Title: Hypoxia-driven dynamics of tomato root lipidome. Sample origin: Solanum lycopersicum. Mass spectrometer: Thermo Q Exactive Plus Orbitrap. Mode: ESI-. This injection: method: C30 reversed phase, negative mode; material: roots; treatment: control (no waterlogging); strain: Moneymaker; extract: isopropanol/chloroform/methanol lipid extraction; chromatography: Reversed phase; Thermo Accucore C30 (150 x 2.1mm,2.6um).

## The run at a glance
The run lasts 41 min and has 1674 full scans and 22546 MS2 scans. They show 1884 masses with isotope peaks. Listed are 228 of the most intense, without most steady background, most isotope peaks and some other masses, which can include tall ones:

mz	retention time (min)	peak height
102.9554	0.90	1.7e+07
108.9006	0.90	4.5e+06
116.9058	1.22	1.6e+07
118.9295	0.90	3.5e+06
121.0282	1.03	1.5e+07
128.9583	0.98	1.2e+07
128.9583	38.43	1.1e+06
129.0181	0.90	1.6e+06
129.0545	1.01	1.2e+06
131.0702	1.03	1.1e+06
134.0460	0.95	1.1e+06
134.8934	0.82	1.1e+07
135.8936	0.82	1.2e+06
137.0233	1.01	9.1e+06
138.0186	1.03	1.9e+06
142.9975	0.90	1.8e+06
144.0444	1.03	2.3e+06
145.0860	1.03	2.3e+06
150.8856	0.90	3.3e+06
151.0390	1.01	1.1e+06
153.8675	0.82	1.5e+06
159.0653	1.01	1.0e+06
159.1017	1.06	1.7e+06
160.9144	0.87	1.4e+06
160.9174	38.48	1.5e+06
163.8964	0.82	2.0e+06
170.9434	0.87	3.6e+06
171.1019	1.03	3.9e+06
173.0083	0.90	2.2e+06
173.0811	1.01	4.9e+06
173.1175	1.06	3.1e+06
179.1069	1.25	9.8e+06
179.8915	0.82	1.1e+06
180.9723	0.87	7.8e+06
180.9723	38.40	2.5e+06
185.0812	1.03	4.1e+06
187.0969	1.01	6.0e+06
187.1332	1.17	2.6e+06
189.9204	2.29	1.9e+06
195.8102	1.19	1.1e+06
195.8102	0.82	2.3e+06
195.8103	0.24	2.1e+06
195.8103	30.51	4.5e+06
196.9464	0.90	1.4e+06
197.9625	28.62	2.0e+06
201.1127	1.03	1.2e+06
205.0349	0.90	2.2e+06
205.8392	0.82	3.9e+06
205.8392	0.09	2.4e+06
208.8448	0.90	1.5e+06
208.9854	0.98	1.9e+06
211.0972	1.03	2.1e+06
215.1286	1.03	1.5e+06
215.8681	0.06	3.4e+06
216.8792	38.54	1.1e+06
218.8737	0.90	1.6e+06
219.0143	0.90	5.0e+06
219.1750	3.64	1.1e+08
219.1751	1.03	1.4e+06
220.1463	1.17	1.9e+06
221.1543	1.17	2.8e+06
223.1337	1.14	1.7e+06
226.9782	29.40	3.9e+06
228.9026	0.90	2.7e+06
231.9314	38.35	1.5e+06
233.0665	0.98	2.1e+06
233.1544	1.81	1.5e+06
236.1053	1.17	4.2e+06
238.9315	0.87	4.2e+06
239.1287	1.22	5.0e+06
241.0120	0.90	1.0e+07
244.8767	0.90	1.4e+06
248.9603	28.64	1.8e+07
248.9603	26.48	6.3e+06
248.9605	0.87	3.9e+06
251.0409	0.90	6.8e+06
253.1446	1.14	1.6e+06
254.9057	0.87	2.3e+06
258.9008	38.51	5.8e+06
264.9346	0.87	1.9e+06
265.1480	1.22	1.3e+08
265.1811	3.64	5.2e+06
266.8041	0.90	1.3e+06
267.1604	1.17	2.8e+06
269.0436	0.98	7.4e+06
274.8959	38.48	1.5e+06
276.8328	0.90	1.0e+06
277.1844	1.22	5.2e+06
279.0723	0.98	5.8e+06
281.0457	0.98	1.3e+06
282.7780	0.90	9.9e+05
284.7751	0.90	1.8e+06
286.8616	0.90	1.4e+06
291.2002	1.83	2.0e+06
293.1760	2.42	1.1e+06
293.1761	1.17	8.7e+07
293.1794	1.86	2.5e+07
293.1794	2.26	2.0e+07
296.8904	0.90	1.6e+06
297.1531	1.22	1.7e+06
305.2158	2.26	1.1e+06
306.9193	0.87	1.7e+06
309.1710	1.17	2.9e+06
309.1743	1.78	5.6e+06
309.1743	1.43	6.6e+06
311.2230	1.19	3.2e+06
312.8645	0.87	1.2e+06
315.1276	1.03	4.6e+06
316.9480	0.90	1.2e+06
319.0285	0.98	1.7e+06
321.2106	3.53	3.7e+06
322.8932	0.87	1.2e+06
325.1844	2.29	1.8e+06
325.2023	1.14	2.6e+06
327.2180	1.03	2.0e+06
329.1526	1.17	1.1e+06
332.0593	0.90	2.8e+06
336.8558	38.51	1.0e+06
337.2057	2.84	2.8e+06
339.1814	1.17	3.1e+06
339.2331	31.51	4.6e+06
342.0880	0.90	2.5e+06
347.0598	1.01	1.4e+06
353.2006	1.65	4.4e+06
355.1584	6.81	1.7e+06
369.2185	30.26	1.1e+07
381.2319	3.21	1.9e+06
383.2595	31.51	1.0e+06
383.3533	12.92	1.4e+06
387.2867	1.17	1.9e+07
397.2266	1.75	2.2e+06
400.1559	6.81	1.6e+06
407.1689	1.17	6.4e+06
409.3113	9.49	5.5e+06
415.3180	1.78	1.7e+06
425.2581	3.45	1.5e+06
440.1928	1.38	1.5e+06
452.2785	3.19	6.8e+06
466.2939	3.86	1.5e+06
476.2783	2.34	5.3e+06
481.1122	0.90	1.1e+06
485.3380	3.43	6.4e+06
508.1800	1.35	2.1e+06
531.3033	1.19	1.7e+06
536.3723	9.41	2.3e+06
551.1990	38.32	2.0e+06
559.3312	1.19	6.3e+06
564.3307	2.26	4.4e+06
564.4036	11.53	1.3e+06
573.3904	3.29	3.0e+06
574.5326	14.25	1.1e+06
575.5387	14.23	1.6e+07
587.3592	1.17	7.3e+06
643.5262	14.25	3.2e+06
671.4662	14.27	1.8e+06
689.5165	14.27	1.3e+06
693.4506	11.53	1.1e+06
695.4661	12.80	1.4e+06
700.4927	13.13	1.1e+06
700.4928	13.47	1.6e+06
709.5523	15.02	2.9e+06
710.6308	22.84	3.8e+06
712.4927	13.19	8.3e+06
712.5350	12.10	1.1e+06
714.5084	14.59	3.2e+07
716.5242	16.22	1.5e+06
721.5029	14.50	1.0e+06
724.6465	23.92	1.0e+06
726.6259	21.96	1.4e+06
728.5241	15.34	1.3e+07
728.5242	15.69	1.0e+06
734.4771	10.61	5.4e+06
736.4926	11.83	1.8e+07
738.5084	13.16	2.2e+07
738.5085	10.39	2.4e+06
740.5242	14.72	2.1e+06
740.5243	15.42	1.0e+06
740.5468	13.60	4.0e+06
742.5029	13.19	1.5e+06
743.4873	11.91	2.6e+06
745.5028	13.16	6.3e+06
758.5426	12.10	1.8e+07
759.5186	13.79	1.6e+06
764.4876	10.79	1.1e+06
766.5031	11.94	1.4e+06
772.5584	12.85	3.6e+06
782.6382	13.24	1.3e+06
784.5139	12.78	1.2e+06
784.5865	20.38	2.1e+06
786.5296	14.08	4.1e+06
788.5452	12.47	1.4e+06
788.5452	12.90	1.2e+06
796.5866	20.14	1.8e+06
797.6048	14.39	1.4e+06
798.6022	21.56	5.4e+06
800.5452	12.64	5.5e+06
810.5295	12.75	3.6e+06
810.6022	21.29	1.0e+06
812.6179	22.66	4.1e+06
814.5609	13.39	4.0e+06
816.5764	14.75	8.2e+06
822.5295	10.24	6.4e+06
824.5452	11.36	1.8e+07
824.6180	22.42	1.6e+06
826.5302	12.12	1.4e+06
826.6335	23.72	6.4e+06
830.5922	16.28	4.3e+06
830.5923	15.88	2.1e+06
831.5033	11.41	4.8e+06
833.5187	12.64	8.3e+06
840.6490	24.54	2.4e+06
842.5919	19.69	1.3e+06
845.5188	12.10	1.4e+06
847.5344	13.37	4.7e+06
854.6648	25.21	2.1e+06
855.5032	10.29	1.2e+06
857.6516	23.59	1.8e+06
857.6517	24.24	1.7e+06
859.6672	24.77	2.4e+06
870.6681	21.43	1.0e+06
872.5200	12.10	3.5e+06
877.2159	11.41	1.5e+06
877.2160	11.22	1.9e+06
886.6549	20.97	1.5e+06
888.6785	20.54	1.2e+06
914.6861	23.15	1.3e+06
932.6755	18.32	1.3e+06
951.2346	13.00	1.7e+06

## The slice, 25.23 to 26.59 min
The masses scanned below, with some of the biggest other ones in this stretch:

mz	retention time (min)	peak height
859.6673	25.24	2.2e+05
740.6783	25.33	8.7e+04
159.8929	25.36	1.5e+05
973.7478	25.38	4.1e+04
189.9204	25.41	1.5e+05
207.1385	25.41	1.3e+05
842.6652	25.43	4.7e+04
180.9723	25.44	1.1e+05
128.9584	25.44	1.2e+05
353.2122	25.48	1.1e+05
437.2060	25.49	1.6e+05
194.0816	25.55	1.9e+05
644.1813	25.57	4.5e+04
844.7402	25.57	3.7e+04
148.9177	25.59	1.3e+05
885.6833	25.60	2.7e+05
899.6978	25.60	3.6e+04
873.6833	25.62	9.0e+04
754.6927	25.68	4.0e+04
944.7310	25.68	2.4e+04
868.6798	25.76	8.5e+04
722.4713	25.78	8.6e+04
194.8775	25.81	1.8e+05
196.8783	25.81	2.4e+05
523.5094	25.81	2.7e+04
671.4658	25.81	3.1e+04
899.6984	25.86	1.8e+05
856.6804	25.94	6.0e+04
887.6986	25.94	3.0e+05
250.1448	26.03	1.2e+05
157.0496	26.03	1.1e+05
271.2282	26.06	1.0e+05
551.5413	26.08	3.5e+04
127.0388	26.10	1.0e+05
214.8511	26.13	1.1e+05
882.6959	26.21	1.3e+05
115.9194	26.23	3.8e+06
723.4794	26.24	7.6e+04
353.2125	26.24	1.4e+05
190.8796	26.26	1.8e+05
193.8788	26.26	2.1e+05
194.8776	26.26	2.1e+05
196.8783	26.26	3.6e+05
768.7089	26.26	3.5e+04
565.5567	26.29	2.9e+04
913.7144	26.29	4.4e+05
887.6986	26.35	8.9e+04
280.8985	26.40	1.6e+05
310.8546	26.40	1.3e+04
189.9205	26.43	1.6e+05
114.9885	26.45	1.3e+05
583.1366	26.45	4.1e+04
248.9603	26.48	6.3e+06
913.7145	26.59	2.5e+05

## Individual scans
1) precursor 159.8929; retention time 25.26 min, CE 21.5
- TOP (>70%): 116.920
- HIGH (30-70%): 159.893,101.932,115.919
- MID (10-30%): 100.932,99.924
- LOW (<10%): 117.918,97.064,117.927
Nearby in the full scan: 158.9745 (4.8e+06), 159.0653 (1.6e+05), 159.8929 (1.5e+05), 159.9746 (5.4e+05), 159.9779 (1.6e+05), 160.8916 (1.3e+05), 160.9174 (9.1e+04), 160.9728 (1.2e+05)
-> Likely inorganic or metal-containing ion. The spectrum may be mixed.

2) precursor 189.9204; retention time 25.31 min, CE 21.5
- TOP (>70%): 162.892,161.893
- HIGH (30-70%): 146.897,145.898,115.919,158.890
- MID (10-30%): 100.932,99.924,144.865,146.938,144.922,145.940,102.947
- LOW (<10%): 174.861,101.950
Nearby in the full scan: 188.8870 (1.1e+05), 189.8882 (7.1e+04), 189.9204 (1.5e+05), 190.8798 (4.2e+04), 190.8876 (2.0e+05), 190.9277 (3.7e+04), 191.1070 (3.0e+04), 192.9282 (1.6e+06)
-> Likely inorganic or metal-containing ion.

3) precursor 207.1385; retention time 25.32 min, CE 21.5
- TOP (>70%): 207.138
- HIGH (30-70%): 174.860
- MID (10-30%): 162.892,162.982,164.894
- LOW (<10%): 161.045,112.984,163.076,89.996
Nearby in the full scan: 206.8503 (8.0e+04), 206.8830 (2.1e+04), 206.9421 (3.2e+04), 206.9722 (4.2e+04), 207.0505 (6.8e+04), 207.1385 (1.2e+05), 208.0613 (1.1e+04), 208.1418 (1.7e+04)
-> The ion is C13H19O2-. May be an in-source fragment. The spectrum may be mixed.

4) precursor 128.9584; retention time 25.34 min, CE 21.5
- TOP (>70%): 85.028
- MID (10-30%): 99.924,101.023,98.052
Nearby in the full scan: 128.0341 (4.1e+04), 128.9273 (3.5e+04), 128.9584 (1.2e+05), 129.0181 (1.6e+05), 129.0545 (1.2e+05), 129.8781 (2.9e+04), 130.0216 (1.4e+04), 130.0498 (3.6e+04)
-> Likely inorganic or metal-containing ion. A better scan would help confirm this. The spectrum may be mixed.

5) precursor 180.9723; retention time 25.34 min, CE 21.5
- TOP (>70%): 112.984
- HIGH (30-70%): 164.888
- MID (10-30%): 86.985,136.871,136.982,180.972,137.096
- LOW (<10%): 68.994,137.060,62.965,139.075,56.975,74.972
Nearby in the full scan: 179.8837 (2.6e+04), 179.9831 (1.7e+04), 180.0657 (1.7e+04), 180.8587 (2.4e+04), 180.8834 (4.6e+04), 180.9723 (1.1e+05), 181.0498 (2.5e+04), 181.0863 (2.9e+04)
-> Likely inorganic or metal-containing ion. The spectrum may be mixed.

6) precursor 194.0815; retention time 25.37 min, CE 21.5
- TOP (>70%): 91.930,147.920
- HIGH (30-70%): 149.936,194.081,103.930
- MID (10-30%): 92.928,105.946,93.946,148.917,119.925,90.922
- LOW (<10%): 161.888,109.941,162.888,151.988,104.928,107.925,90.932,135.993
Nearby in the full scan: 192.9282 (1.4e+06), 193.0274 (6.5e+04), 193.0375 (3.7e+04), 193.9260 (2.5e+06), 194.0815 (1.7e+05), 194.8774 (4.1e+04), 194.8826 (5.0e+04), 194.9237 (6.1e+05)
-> Likely inorganic or metal-containing ion. The spectrum may be mixed.

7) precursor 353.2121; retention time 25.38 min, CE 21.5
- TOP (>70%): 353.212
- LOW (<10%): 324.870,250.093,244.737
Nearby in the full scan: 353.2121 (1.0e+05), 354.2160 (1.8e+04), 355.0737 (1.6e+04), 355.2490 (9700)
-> Ion formula probably C23H29O3-. A better scan would help confirm this.

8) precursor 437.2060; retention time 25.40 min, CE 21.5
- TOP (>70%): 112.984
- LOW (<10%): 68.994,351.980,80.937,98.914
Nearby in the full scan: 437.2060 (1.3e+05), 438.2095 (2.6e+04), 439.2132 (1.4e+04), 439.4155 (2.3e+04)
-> Ion formula probably C23H30N2NaO5-. This ion alone may not settle the call.

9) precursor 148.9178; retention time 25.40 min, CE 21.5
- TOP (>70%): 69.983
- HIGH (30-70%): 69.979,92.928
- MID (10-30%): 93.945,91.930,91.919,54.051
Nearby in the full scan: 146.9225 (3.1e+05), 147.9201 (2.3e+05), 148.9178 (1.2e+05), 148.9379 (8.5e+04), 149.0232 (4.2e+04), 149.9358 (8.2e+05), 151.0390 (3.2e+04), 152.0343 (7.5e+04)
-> Likely inorganic or metal-containing ion. The spectrum may be mixed.

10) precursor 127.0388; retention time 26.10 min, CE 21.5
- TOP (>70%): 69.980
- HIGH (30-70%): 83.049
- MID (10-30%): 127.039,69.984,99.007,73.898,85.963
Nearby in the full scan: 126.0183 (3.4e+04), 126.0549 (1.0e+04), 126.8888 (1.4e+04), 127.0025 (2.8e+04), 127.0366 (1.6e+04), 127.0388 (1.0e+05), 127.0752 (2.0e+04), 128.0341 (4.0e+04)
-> Mass differences fit C2H4 to 99.007, CO2 to 83.049. No confident formula. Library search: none.

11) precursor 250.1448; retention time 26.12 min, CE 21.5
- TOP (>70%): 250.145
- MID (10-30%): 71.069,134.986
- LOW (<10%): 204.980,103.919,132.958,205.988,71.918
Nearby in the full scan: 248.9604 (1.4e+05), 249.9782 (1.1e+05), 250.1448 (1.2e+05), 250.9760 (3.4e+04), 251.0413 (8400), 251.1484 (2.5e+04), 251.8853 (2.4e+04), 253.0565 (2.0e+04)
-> Likely inorganic or metal-containing ion. A better scan would help confirm this.

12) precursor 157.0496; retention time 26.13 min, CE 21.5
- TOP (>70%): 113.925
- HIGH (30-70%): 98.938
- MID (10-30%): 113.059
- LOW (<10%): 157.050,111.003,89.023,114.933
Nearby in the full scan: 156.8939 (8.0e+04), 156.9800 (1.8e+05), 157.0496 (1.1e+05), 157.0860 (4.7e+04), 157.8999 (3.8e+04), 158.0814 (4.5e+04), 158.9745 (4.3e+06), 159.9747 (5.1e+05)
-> Likely inorganic or metal-containing ion. The spectrum may be mixed.

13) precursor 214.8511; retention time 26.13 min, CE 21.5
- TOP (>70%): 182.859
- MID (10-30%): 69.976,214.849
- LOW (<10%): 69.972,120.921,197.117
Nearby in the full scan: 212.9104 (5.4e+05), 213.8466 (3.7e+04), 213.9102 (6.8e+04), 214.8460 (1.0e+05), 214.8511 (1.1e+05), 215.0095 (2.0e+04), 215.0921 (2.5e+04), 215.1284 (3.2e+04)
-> Likely inorganic or metal-containing ion. The spectrum may be mixed.

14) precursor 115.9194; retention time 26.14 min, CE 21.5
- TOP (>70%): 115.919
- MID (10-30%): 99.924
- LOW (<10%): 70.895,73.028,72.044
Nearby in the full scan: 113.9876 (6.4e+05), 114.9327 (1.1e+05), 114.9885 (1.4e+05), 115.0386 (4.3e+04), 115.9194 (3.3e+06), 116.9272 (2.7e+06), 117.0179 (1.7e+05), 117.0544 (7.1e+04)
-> Likely inorganic or metal-containing ion.

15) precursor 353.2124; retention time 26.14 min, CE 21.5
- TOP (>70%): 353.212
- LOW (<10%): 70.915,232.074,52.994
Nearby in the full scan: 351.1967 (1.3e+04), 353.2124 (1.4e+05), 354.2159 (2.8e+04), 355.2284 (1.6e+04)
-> Ion formula probably C23H29O3-. A better scan would help confirm this.

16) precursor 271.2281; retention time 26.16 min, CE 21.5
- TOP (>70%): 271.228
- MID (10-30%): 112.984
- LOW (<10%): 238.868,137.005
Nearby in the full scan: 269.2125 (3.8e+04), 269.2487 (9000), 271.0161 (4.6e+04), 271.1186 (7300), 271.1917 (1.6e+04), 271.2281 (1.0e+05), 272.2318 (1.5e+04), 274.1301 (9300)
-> Ion formula probably C16H31O3-.

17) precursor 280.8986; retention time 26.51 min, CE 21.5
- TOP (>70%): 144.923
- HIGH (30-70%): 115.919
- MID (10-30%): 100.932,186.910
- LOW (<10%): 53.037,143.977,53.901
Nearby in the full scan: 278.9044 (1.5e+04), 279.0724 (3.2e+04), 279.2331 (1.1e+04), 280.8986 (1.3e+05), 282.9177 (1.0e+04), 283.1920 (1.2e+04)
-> Likely inorganic or metal-containing ion.

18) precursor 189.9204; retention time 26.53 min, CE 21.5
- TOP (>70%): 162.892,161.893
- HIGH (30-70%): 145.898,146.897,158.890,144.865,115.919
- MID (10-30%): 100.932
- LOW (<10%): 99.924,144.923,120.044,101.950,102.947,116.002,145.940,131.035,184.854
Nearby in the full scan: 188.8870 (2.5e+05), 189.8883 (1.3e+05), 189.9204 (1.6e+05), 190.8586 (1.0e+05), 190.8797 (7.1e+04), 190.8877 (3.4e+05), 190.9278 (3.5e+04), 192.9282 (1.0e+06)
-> Likely inorganic or metal-containing ion.

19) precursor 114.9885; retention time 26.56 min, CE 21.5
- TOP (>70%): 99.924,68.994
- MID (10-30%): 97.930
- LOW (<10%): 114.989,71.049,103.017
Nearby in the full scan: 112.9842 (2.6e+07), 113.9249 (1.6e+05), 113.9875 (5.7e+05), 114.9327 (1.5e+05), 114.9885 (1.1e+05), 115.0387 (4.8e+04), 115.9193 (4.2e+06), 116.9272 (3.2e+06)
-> Likely inorganic or metal-containing ion. A better scan would help confirm this. The spectrum may be mixed.

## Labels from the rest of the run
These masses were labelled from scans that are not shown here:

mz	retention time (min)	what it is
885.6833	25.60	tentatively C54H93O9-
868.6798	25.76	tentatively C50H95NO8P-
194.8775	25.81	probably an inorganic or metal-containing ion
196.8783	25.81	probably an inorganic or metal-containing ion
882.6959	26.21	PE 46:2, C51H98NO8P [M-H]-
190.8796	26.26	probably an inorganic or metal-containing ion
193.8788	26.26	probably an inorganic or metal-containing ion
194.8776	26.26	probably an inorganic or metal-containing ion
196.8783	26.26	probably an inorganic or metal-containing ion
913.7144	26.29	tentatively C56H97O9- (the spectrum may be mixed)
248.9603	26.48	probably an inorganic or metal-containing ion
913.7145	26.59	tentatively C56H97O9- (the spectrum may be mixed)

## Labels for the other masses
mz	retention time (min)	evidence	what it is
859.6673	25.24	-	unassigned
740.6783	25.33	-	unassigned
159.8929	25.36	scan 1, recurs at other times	probably an inorganic or metal-containing ion (perhaps background, or a peak's tail)
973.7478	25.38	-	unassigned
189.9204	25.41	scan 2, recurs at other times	probably an inorganic or metal-containing ion (perhaps background, or a peak's tail)
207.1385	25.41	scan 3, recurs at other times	probably C13H19O2- (the spectrum may be mixed) (perhaps background, or a peak's tail)
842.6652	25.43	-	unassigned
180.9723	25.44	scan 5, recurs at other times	probably an inorganic or metal-containing ion (perhaps background, or a peak's tail)
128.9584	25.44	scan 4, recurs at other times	probably an inorganic or metal-containing ion (perhaps background, or a peak's tail)
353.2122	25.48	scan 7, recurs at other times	tentatively C23H29O3- (perhaps background, or a peak's tail)
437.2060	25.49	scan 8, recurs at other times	tentatively C23H30N2NaO5- (perhaps background, or a peak's tail)
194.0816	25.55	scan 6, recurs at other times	probably an inorganic or metal-containing ion (perhaps background, or a peak's tail)
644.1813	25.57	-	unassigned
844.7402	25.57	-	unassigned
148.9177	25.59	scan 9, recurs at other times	probably an inorganic or metal-containing ion (perhaps background, or a peak's tail)
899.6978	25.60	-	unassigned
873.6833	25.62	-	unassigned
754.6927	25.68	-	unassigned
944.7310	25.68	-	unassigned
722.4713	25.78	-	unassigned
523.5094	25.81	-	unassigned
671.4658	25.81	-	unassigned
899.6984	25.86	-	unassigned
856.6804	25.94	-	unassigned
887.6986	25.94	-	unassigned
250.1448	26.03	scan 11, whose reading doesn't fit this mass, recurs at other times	unassigned (perhaps background, or a peak's tail)
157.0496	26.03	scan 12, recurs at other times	probably an inorganic or metal-containing ion (perhaps background, or a peak's tail)
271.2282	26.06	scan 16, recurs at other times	tentatively C16H31O3- (perhaps background, or a peak's tail)
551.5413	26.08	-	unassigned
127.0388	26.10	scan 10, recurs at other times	unassigned (perhaps background, or a peak's tail)
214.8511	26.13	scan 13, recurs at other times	probably an inorganic or metal-containing ion (perhaps background, or a peak's tail)
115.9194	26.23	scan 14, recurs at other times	probably an inorganic or metal-containing ion (perhaps background, or a peak's tail)
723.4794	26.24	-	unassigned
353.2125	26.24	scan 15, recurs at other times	tentatively C23H29O3- (perhaps background, or a peak's tail)
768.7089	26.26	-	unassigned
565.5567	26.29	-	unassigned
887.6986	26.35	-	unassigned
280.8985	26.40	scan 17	probably an inorganic or metal-containing ion
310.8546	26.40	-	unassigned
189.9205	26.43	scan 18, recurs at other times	probably an inorganic or metal-containing ion (perhaps background, or a peak's tail)
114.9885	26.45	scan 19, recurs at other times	probably an inorganic or metal-containing ion (perhaps background, or a peak's tail)
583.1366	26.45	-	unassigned